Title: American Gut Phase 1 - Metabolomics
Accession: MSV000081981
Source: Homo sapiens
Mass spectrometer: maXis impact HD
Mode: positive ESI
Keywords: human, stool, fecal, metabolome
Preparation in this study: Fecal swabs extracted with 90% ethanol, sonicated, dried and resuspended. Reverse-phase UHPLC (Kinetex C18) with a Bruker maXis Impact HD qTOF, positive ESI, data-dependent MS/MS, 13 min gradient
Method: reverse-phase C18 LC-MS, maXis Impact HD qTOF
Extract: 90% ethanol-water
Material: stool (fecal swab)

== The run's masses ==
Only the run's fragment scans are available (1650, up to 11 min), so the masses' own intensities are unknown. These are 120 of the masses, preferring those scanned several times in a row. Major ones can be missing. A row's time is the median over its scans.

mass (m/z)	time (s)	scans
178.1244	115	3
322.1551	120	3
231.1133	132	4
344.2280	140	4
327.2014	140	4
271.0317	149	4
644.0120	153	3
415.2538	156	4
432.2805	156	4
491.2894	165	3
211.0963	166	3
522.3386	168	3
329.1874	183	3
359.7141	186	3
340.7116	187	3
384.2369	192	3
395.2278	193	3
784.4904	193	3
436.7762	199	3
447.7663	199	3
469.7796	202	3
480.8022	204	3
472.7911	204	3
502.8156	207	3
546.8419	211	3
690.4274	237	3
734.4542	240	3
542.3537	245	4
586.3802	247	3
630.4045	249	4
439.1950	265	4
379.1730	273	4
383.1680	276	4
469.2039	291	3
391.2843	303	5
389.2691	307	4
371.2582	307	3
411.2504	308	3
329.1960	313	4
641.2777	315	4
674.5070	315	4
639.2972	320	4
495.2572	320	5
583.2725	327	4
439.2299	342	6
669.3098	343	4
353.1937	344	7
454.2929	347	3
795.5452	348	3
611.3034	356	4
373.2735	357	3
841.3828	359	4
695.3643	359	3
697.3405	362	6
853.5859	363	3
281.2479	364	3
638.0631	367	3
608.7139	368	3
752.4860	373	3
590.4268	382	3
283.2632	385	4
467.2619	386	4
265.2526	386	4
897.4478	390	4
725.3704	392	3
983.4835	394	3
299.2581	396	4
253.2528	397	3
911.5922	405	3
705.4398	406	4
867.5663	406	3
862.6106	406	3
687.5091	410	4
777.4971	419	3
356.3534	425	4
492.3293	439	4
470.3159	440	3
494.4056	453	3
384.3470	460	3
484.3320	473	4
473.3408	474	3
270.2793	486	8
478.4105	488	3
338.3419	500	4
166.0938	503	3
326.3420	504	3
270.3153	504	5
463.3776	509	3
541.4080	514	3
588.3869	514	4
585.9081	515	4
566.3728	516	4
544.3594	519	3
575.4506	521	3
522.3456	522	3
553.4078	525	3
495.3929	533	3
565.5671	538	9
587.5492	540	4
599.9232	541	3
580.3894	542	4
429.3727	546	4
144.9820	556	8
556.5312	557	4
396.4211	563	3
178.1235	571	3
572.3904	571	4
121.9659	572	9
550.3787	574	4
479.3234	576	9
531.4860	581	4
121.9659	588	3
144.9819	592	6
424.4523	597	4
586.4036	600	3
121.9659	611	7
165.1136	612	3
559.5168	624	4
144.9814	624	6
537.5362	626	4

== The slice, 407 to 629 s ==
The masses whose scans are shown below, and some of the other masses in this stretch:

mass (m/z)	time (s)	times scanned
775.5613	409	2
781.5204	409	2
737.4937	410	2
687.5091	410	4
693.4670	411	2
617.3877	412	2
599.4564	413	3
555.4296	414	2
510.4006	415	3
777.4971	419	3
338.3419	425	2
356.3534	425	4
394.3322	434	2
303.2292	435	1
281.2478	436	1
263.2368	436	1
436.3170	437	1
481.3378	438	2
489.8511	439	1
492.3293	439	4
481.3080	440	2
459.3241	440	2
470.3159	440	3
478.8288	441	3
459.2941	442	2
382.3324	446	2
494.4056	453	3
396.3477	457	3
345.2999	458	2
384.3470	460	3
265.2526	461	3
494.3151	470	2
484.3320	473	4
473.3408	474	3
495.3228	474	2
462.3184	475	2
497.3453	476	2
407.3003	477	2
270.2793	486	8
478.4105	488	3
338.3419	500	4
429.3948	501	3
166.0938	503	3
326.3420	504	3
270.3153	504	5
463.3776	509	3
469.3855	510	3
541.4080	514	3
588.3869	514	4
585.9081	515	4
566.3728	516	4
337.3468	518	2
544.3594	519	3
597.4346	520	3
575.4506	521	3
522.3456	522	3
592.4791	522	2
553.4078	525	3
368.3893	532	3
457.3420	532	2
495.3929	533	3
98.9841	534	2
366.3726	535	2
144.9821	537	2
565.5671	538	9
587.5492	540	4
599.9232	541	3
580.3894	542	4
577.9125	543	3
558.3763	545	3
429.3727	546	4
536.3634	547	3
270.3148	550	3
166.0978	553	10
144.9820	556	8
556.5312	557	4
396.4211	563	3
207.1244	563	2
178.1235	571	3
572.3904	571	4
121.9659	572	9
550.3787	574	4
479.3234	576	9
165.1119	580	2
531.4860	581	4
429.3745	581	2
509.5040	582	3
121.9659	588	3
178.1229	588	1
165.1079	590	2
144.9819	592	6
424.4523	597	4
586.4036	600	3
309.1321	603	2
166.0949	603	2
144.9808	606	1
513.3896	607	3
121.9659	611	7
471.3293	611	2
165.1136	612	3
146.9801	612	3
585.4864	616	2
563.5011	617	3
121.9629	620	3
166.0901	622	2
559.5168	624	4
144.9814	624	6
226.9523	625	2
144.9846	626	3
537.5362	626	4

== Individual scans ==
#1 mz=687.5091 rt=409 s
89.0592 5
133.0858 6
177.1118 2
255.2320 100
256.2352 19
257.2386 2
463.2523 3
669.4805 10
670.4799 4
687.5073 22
Best ion formula, uncertain: C35H73O12+. The selected precursor is its M+2 isotope peak.

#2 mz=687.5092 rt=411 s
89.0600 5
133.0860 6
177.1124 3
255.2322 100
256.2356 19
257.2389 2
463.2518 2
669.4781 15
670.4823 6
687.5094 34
Best ion formula, uncertain: C35H73O12+. The selected precursor is its M+2 isotope peak.

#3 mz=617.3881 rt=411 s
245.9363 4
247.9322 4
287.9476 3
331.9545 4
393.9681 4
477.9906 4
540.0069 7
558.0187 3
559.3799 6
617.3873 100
Best ion formula, uncertain: C30H58NaO11+. A better scan would help confirm this.

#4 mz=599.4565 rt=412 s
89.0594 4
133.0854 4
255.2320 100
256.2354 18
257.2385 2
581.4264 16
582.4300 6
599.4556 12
Best ion formula, uncertain: C31H65O10+. The selected precursor is its M+2 isotope peak.

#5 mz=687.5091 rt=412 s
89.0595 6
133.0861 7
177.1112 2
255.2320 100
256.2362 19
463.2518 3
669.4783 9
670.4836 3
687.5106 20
Best ion formula, uncertain: C35H73O12+. Class: Organooxygen compounds. The selected precursor is its M+2 isotope peak.

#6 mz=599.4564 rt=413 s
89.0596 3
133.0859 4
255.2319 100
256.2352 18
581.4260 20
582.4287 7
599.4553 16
Best ion formula, uncertain: C31H65O10+. The selected precursor is its M+2 isotope peak.

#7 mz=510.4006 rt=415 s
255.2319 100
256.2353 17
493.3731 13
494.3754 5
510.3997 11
[M+NH4]+ of C26H52O8; a weak lead is CCCCCCCCCCCCCC(=O)OCCOCCOCCOCCOCCOCCO or something close to it. Class: Fatty Acyls.
Fragment ions: 255.2319 C16H31O2+; 493.3731 C26H53O8+ loss of NH3; 510.3997 precursor

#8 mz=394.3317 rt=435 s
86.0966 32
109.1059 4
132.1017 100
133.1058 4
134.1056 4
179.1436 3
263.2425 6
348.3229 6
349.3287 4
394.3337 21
Likely the lipid FA 18:2 amide of leucine (C24H43NO3, [M+H]+). A better scan would help confirm this.
Fragment ions: 86.0966 C5H12N+; 132.1017 C6H14NO2+; 394.3337 precursor

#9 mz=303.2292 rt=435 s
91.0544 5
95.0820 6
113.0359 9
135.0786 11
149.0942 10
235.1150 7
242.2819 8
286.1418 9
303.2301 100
C18H32NaO2+; most likely C18H32O2 as [M+Na]+. No structure assigned.
Fragment ions: 91.0544 C7H7+; 135.0786 C7H12NaO+; 149.0942 C8H14NaO+; 303.2301 precursor

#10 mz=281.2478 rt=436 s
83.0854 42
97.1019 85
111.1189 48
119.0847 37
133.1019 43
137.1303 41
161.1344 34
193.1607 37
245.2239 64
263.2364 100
Comes out with scan 9, and the two masses fit one molecule, C18H32O2, as [M+Na]+ there and [M+H]+ here. So this ion is probably C18H33O2+.
Fragment ions: 83.0854 C6H11+; 97.1019 C7H13+; 119.0847 C9H11+; 263.2364 C18H31O+ loss of H2O

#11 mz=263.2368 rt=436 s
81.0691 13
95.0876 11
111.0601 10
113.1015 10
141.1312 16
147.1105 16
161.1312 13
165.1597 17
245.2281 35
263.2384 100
Ion formula C18H31O+; adduct and structure open.

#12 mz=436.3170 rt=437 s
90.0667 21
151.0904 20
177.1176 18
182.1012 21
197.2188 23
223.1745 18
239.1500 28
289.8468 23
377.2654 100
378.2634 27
Best ion formula, uncertain: C24H42N3O4+.

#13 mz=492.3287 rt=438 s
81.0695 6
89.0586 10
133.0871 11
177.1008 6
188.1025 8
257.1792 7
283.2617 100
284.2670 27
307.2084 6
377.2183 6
Best ion formula, uncertain: C28H46NO6+. A better scan would help confirm this.
Fragment ions: 81.0695 C6H9+; 283.2617 C18H35O2+

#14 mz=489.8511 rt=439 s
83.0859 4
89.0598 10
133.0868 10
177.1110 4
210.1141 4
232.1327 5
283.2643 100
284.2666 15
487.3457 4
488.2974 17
By mass alone: 89.0598 C4H9O2+.

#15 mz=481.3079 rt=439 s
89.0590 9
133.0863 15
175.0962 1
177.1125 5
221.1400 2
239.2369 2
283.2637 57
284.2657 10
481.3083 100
By mass alone: 89.0590 C4H9O2+. Possible markers: 89.0590 (polyethylene glycol unit).

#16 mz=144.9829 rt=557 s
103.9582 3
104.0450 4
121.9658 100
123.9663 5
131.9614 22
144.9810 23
Likely inorganic or metal-containing ion.

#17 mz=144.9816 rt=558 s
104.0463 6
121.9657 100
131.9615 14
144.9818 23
Likely inorganic or metal-containing ion.

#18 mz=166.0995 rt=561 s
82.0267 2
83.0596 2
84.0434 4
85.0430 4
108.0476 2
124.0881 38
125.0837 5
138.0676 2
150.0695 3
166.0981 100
Neutral losses: C2H2O to 124.0881.

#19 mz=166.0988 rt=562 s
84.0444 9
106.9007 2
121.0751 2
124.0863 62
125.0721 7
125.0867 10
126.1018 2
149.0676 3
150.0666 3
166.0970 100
C8H12N3O+; most likely C8H11N3O as [M+H]+. No structure assigned.
Ranked candidates for C8H11N3O [M+H]+: N-(2,5-dimethylpyrimidin-4-yl)acetamide, CC(=O)Nc1nc(C)ncc1C (in silico), p=9%; CC(=O)Nc1cnc(C)nc1C (in silico), p=4%; CC(=O)Nc1nc(C)cnc1C (in silico), p=4%; none of these, p=83%
Fragment ions: 84.0444 C4H6NO+ loss of C4H6N2; 124.0863 C6H10N3+ loss of C2H2O; 150.0666 C7H8N3O+ loss of CH4; 166.0970 precursor

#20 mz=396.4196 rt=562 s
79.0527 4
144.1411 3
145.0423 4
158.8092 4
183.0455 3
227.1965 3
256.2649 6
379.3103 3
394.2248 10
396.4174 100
Best ion formula, uncertain: C26H54NO+. A better scan would help confirm this.

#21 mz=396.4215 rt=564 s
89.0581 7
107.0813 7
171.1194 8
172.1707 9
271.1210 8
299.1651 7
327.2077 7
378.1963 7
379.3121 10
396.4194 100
Best ion formula, uncertain: C26H54NO+. A better scan would help confirm this.

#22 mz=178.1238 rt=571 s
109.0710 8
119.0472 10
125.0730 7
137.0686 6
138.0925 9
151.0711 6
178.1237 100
Ion formula C11H16NO+; adduct and structure open. A better scan would help confirm this.

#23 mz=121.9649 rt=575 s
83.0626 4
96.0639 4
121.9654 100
Likely inorganic or metal-containing ion. A better scan would help confirm this.

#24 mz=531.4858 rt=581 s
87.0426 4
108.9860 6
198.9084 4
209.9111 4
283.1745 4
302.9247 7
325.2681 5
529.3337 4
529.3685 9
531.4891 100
Best ion formula, uncertain: C32H64N2NaO2+. Another ion of the same compound would help confirm this.

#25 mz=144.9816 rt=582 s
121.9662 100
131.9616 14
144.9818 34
Likely inorganic or metal-containing ion.

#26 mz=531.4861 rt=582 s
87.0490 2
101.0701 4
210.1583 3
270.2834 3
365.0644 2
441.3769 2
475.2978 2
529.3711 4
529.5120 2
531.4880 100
Best ion formula, uncertain: C32H64N2NaO2+. Another ion of the same compound would help confirm this.

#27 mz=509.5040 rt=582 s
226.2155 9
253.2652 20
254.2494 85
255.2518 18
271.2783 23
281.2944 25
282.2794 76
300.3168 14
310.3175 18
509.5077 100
[M+H]+ of C32H64N2O2; probably N-[2-(tetradecanoylamino)ethyl]hexadecanamide, CCCCCCCCCCCCCCCC(=O)NCCNC(=O)CCCCCCCCCCCCC or a near isomer. Class: Fatty Acyls.
Fragment ions: 226.2155 C14H28NO+; 253.2652 C16H33N2+; 254.2494 C16H32NO+; 281.2944 C18H37N2+; 282.2794 C18H36NO+; 509.5077 precursor

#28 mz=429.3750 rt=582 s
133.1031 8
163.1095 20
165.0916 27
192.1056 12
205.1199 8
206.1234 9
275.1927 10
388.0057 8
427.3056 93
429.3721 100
Ion formula C29H49O2+; adduct and structure open. A better scan would help confirm this.

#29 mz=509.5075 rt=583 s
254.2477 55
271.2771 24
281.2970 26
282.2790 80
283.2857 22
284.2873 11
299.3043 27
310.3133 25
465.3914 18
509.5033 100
Best ion formula, uncertain: C32H65N2O2+. A better scan would help confirm this.
Ranked candidates for C32H64N2O2 [M+H]+: N-[2-(tetradecanoylamino)ethyl]hexadecanamide, CCCCCCCCCCCCCCCC(=O)NCCNC(=O)CCCCCCCCCCCCC, p=11%; N-[4-(tetradecanoylamino)butyl]tetradecanamide, CCCCCCCCCCCCCC(=O)NCCCCNC(=O)CCCCCCCCCCCCC, p=3%; none of these, p=86%
Fragment ions: 254.2477 C16H32NO+; 282.2790 C18H36NO+; 299.3043 C18H39N2O+; 509.5033 precursor

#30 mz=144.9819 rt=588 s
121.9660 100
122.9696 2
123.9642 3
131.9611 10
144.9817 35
Likely inorganic or metal-containing ion.

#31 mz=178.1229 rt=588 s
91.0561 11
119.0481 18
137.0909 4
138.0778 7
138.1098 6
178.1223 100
Ion formula C11H16NO+; adduct and structure open.

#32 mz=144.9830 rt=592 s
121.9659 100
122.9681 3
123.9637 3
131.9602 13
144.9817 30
Best ion formula, uncertain: C5H2N2NaS+. A better scan would help confirm this. Some main peaks are unassigned, so the spectrum may be mixed.

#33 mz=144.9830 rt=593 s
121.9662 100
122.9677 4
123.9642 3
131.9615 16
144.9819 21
Best ion formula, uncertain: C5H2N2NaS+. A better scan would help confirm this. Some main peaks are unassigned, so the spectrum may be mixed.

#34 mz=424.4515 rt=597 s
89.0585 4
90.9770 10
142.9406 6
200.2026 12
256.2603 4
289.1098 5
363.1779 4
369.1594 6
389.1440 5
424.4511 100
Best ion formula, uncertain: C28H58NO+. A better scan would help confirm this.

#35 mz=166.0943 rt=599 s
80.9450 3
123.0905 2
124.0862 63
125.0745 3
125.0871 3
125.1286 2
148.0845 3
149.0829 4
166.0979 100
Best ion formula, uncertain: C10H13O2+. The selected precursor is its M+1 isotope peak.

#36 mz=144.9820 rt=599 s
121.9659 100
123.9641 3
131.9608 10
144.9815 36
Likely inorganic or metal-containing ion.

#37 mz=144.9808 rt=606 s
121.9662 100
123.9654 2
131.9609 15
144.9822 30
Likely inorganic or metal-containing ion.

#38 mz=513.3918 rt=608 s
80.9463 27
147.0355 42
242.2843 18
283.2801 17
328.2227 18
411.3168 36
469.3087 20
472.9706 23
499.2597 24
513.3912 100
Best ion formula, uncertain: C33H53O4+. A better scan would help confirm this. Some main peaks are unassigned, so the spectrum may be mixed.

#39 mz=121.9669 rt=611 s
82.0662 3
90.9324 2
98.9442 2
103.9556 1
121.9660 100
Likely inorganic or metal-containing ion.

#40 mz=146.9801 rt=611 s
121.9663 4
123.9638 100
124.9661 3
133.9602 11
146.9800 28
Likely inorganic or metal-containing ion.

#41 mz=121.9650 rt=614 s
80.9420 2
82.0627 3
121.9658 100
Likely inorganic or metal-containing ion. A better scan would help confirm this.

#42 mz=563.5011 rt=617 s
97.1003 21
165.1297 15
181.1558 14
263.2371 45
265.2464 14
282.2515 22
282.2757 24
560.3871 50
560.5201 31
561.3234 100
Ion formula C36H67O4+; adduct and structure open. A better scan would help confirm this. Some main peaks are unassigned, so the spectrum may be mixed.

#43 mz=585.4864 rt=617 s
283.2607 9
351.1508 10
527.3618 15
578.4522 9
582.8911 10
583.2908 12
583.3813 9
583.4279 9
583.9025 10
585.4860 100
Best ion formula, uncertain: C38H65O4+. A better scan would help confirm this.

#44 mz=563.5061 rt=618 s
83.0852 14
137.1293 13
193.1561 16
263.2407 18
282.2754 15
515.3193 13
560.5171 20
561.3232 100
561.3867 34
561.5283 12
Ion formula C36H67O4+; adduct and structure open. A better scan would help confirm this. Some main peaks are unassigned, so the spectrum may be mixed.

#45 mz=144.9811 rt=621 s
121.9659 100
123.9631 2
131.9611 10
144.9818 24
Likely inorganic or metal-containing ion.

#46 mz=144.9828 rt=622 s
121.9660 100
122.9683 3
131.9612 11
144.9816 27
Likely inorganic or metal-containing ion.

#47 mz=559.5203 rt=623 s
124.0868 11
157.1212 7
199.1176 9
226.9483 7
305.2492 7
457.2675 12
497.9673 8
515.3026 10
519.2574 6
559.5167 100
Best ion formula, uncertain: C34H68N2NaO2+. Another ion of the same compound would help confirm this.

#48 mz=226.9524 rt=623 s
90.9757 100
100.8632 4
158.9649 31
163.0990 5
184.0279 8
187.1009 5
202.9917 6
Likely salt cluster ion. A better scan would help confirm this.

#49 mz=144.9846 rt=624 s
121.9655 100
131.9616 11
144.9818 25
Likely inorganic or metal-containing ion. A better scan would help confirm this.

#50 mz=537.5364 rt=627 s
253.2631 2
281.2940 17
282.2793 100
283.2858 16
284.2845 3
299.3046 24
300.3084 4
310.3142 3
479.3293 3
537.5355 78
[M+H]+ of C34H68N2O2; a weak lead is N-[2-(hexadecanoylamino)ethyl]hexadecanamide, CCCCCCCCCCCCCCCC(=O)NCCNC(=O)CCCCCCCCCCCCCCC or something close to it. Class: Fatty Acyls.
Fragment ions: 281.2940 C18H37N2+; 282.2793 C18H36NO+; 299.3046 C18H39N2O+; 537.5355 precursor

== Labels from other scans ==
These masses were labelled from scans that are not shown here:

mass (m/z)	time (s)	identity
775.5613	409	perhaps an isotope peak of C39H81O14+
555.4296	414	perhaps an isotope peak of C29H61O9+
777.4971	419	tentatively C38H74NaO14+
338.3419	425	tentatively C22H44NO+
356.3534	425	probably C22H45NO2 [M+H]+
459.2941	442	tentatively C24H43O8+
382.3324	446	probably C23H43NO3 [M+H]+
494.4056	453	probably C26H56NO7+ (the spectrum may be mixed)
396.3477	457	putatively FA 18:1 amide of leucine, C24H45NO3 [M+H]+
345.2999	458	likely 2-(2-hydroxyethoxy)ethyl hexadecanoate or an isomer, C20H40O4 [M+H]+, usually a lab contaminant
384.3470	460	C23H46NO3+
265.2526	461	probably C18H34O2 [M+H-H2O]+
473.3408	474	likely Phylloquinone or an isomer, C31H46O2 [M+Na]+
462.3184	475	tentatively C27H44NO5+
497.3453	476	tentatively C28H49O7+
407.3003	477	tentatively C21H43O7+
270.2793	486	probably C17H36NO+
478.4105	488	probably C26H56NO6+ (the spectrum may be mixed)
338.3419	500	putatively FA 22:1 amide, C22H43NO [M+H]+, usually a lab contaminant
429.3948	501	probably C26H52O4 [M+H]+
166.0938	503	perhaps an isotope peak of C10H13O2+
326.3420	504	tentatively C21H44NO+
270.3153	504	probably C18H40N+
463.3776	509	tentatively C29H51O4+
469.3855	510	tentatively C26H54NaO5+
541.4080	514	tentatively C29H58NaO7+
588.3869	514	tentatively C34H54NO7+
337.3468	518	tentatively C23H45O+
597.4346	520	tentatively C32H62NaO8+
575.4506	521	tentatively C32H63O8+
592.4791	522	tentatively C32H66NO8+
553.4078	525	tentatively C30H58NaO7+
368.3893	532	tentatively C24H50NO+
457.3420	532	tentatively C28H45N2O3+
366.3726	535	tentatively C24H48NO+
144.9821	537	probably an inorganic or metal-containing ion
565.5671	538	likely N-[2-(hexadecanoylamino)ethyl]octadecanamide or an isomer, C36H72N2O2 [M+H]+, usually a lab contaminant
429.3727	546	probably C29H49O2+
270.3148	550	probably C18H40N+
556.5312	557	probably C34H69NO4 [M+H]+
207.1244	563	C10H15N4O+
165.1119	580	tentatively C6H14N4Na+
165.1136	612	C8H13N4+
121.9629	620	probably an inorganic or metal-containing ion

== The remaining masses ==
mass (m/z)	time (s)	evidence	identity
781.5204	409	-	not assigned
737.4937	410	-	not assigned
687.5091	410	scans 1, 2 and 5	perhaps an isotope peak of C35H73O12+
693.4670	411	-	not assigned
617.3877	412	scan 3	tentatively C30H58NaO11+, in a PEG-type series, so probably a contaminant
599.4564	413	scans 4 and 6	perhaps an isotope peak of C31H65O10+
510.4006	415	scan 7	tentatively CCCCCCCCCCCCCC(=O)OCCOCCOCCOCCOCCOCCO or an isomer, C26H52O8 [M+NH4]+, usually a lab contaminant
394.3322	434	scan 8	likely FA 18:2 amide of leucine, C24H43NO3 [M+H]+
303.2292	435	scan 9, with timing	probably [M+Na]+ of the molecule that gives 281.2478 (C18H32O2)
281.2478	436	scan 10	probably C18H32O2 [M+H]+
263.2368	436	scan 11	probably C18H31O+
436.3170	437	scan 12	tentatively C24H42N3O4+
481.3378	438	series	probably an ethoxylated polymer, in a series 44.026 Da apart in neutral mass
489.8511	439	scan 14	not assigned
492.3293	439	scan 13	tentatively C28H46NO6+
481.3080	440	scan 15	not assigned
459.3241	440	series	probably an ethoxylated polymer, in a series 44.026 Da apart in neutral mass
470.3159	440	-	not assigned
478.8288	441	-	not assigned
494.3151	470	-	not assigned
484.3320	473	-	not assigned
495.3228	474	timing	probably [M+2Na-H]+ of the molecule that gives 473.3408 (likely Phylloquinone or an isomer)
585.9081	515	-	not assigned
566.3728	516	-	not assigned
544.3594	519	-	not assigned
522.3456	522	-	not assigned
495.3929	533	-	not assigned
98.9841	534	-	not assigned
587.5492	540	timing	probably [M+Na]+ of the molecule that gives 565.5671 (likely N-[2-(hexadecanoylamino)ethyl]octadecanamide or an isomer), usually a lab contaminant
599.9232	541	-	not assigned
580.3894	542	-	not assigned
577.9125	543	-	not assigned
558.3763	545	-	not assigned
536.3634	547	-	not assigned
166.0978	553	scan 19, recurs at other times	probably C8H11N3O [M+H]+ (perhaps background, or a peak's tail)
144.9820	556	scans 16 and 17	probably an inorganic or metal-containing ion
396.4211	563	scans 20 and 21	tentatively C26H54NO+
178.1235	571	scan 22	probably C11H16NO+
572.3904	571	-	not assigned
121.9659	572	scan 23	probably an inorganic or metal-containing ion
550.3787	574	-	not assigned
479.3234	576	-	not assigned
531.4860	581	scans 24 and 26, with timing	probably [M+Na]+ of the molecule that gives 509.5040 (C32H64N2O2), usually a lab contaminant
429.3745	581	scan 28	probably C29H49O2+
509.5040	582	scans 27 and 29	likely N-[2-(tetradecanoylamino)ethyl]hexadecanamide or an isomer, C32H64N2O2 [M+H]+, usually a lab contaminant
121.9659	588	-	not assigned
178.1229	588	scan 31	probably C11H16NO+
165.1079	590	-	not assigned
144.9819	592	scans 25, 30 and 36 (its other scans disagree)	probably an inorganic or metal-containing ion
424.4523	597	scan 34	tentatively C28H58NO+
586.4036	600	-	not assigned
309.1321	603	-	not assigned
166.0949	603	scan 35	perhaps an isotope peak of C10H13O2+
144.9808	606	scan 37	probably an inorganic or metal-containing ion
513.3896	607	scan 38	tentatively C33H53O4+ (the spectrum may be mixed)
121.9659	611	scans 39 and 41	probably an inorganic or metal-containing ion
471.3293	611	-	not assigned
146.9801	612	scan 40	probably an inorganic or metal-containing ion
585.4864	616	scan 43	tentatively C38H65O4+
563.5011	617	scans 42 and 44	probably C36H67O4+ (the spectrum may be mixed)
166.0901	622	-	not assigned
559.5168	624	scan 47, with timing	probably [M+Na]+ of the molecule that gives 537.5362 (tentatively N-[2-(hexadecanoylamino)ethyl]hexadecanamide or an isomer), usually a lab contaminant
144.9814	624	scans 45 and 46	probably an inorganic or metal-containing ion
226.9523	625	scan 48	probably a salt cluster ion
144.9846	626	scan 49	probably an inorganic or metal-containing ion
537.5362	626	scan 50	tentatively N-[2-(hexadecanoylamino)ethyl]hexadecanamide or an isomer, C34H68N2O2 [M+H]+, usually a lab contaminant

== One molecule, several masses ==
- At 436 s, 2 masses probably come from one molecule, C18H32O2: 281.2478 [M+H]+ and 303.2292 [M+Na]+.
- At 474 s, 2 masses probably come from one molecule, likely Phylloquinone or an isomer (C31H46O2): 473.3408 [M+Na]+ and 495.3228 [M+2Na-H]+.
- At 538 s, 2 masses probably come from one molecule, likely N-[2-(hexadecanoylamino)ethyl]octadecanamide or an isomer (C36H72N2O2), usually a lab contaminant: 565.5671 [M+H]+ and 587.5492 [M+Na]+.
- At 582 s, 2 masses probably come from one molecule, likely N-[2-(tetradecanoylamino)ethyl]hexadecanamide or an isomer (C32H64N2O2), usually a lab contaminant: 509.5040 [M+H]+ and 531.4860 [M+Na]+.
- At 626 s, 2 masses probably come from one molecule, tentatively N-[2-(hexadecanoylamino)ethyl]hexadecanamide or an isomer (C34H68N2O2), usually a lab contaminant: 537.5362 [M+H]+ and 559.5168 [M+Na]+.